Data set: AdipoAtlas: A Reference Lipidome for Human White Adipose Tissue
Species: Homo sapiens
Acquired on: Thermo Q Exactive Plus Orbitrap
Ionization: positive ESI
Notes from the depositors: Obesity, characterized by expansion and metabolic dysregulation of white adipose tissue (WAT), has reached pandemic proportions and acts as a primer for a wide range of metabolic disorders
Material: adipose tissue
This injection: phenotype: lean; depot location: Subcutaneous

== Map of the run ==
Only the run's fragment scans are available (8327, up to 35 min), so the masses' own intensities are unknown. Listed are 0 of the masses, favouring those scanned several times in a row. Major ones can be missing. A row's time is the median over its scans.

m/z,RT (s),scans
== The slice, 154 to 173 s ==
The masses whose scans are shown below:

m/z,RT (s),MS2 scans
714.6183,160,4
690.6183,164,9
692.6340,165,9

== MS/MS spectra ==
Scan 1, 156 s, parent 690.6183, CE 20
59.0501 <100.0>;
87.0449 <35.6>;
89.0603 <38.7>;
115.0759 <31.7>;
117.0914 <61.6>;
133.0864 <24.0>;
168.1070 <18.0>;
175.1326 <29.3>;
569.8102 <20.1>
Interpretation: Ion formula probably C47H80NO2+.
Peaks:
117.0914: C6H13O2+
115.0759: C6H11O2+
87.0449: C4H7O2+
59.0501: C3H7O+
Candidates for C47H76O2 [M+NH4]+, with the chance of each:
CCC=CCC=CCC=CCC=CCCCCCC(=O)OC1CCC2(C)C(=CCC3C2CCC2(C)C(C(C)CCC(C)C(C)C)CCC32)C1: 18%
SE 29:1/18:4, CCC=CCC=CCC=CCC=CCCCCC(=O)OC1CCC2(C)C(=CCC3C2CCC2(C)C(C(C)CCC(CC)C(C)C)CCC32)C1: 8%
something else: 74%

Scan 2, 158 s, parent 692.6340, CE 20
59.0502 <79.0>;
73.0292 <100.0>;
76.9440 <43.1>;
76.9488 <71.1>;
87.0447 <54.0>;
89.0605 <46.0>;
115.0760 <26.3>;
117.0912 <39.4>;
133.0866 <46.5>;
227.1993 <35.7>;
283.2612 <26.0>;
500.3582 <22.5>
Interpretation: Ion formula probably C47H82NO2+.
Peaks:
283.2612: C18H35O2+
227.1993: C14H27O2+
117.0912: C6H13O2+
115.0760: C6H11O2+
87.0447: C4H7O2+
73.0292: C3H5O2+
59.0502: C3H7O+
Candidates for C47H78O2 [M+NH4]+, with the chance of each:
CCCCCC=CCC=CCC=CCC=CCCCC(=O)OC1CCC2(C)C(CCC3C2CCC2(C)C(C(C)CCCC(C)C)CCC32)C1: 13%
CCCCCC=CCC=CCC=CCCCCC(=O)OC1CCC2(C)C(=CCC3C2CCC2(C)C(C(C)CCC(CC)C(C)C)CCC32)C1: 5%
something else: 82%

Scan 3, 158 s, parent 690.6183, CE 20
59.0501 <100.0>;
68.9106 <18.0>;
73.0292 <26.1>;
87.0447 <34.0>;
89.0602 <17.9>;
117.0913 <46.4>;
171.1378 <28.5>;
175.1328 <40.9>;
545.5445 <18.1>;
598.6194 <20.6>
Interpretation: Ion formula probably C47H80NO2+.
Peaks:
171.1378: C10H19O2+
117.0913: C6H13O2+
87.0447: C4H7O2+
73.0292: C3H5O2+
59.0501: C3H7O+
Candidates for C47H76O2 [M+NH4]+, with the chance of each:
CCC=CCC=CCC=CCC=CCCCCCC(=O)OC1CCC2(C)C(=CCC3C2CCC2(C)C(C(C)CCC(C)C(C)C)CCC32)C1: 18%
SE 29:1/18:4, CCC=CCC=CCC=CCC=CCCCCC(=O)OC1CCC2(C)C(=CCC3C2CCC2(C)C(C(C)CCC(CC)C(C)C)CCC32)C1: 8%
something else: 74%

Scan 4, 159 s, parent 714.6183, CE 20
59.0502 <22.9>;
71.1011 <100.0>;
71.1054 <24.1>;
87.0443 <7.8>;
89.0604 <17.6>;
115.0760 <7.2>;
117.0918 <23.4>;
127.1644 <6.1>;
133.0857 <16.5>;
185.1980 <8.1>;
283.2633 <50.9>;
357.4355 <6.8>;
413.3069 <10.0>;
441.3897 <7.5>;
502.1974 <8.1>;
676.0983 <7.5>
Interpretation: Ion formula probably C47H81NNaO2+. This ion alone may not settle the call.
Peaks:
283.2633: C18H35O2+
117.0918: C6H13O2+
115.0760: C6H11O2+
87.0443: C4H7O2+
59.0502: C3H7O+

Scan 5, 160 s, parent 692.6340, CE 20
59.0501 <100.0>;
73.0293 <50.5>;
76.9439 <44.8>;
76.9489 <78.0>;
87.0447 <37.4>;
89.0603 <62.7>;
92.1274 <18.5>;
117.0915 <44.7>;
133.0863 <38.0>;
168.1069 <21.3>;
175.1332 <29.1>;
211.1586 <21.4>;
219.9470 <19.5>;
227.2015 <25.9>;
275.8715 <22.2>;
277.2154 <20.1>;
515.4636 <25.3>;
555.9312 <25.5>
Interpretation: Ion formula probably C47H82NO2+.
Peaks:
277.2154: C18H29O2+
227.2015: C14H27O2+
117.0915: C6H13O2+
87.0447: C4H7O2+
73.0293: C3H5O2+
59.0501: C3H7O+

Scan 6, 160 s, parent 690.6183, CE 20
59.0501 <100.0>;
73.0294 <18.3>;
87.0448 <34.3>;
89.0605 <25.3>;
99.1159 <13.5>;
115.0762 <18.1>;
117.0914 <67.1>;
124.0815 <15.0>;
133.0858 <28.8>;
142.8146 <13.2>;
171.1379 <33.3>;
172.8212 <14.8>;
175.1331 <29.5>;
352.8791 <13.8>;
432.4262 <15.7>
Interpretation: Ion formula probably C47H80NO2+.
Peaks:
171.1379: C10H19O2+
117.0914: C6H13O2+
115.0762: C6H11O2+
99.1159: C7H15+
87.0448: C4H7O2+
73.0294: C3H5O2+
59.0501: C3H7O+
Candidates for C47H76O2 [M+NH4]+, with the chance of each:
CCC=CCC=CCC=CCC=CCCCCCC(=O)OC1CCC2(C)C(=CCC3C2CCC2(C)C(C(C)CCC(C)C(C)C)CCC32)C1: 18%
SE 29:1/18:4, CCC=CCC=CCC=CCC=CCCCCC(=O)OC1CCC2(C)C(=CCC3C2CCC2(C)C(C(C)CCC(CC)C(C)C)CCC32)C1: 8%
something else: 74%

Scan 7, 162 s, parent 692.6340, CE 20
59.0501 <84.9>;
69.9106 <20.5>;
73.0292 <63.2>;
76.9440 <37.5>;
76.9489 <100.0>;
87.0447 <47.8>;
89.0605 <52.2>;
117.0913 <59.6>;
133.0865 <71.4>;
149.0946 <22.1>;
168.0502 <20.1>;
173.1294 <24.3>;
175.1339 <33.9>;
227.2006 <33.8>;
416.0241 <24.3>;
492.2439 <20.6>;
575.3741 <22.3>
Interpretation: Ion formula probably C47H82NO2+.
Peaks:
227.2006: C14H27O2+
149.0946: C10H13O+
117.0913: C6H13O2+
87.0447: C4H7O2+
73.0292: C3H5O2+
59.0501: C3H7O+

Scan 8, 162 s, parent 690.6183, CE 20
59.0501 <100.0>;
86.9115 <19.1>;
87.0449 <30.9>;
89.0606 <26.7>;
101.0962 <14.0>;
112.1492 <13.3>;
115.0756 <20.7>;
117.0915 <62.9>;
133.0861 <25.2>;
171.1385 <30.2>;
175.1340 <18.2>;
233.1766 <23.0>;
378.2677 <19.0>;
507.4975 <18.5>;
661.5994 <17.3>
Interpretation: Ion formula probably C47H80NO2+.
Peaks:
507.4975: C37H63+ loss of C10H17NO2
171.1385: C10H19O2+
117.0915: C6H13O2+
115.0756: C6H11O2+
101.0962: C6H13O+
87.0449: C4H7O2+
59.0501: C3H7O+

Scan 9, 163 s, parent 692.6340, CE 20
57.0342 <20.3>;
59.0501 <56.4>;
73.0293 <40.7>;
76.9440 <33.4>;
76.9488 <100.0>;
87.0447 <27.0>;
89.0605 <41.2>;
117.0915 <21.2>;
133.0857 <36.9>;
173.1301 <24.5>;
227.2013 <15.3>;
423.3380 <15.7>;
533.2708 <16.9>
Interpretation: Ion formula probably C47H82NO2+.

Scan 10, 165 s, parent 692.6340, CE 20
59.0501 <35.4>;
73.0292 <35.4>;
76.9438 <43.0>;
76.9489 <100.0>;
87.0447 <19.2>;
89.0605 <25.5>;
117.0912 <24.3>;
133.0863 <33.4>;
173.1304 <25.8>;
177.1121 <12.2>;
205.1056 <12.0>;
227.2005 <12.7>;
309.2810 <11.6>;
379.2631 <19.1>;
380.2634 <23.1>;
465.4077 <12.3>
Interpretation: Ion formula probably C47H82NO2+.

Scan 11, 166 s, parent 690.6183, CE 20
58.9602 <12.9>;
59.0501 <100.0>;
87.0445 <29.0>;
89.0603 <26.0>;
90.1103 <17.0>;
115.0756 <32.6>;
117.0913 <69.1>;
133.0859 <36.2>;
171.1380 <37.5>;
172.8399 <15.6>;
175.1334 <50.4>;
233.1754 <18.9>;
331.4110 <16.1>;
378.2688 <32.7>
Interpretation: Ion formula probably C47H80NO2+.
Peaks:
171.1380: C10H19O2+
117.0913: C6H13O2+
115.0756: C6H11O2+
87.0445: C4H7O2+
59.0501: C3H7O+
Candidates for C47H76O2 [M+NH4]+, with the chance of each:
CCC=CCC=CCC=CCC=CCCCCCC(=O)OC1CCC2(C)C(=CCC3C2CCC2(C)C(C(C)CCC(C)C(C)C)CCC32)C1: 19%
SE 29:1/18:4, CCC=CCC=CCC=CCC=CCCCCC(=O)OC1CCC2(C)C(=CCC3C2CCC2(C)C(C(C)CCC(CC)C(C)C)CCC32)C1: 8%
something else: 73%

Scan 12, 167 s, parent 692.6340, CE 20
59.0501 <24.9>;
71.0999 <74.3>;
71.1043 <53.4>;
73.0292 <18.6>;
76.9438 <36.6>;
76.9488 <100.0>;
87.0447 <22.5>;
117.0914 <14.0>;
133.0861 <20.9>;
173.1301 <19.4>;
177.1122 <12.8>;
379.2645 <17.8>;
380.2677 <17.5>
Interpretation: Ion formula probably C47H82NO2+.

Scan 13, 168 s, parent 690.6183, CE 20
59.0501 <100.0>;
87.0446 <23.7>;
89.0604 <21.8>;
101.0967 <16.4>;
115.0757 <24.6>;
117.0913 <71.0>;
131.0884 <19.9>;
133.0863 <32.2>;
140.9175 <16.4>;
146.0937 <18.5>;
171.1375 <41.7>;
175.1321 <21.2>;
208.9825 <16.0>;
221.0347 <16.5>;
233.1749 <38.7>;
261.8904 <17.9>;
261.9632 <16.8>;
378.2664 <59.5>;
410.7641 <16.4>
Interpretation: Ion formula probably C47H80NO2+.
Peaks:
171.1375: C10H19O2+
117.0913: C6H13O2+
115.0757: C6H11O2+
101.0967: C6H13O+
87.0446: C4H7O2+
59.0501: C3H7O+
Candidates for C47H76O2 [M+NH4]+, with the chance of each:
CCC=CCC=CCC=CCC=CCCCCCC(=O)OC1CCC2(C)C(=CCC3C2CCC2(C)C(C(C)CCC(C)C(C)C)CCC32)C1: 18%
SE 29:1/18:4, CCC=CCC=CCC=CCC=CCCCCC(=O)OC1CCC2(C)C(=CCC3C2CCC2(C)C(C(C)CCC(CC)C(C)C)CCC32)C1: 8%
something else: 74%

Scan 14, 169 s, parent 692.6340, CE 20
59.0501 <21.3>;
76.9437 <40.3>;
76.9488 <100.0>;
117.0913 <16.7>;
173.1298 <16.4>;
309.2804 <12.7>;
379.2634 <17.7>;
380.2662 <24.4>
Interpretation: Ion formula probably C47H82NO2+.

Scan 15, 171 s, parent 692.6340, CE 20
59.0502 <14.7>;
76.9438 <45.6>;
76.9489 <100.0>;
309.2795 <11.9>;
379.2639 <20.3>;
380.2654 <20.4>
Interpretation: Ion formula probably C47H82NO2+.

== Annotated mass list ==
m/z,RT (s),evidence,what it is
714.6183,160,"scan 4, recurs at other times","tentatively C47H81NNaO2+ (perhaps background, or a peak's tail)"
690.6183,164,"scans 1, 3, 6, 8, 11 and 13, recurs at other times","tentatively C47H80NO2+ (perhaps background, or a peak's tail)"
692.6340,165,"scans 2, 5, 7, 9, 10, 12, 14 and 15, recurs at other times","tentatively C47H82NO2+ (perhaps background, or a peak's tail)"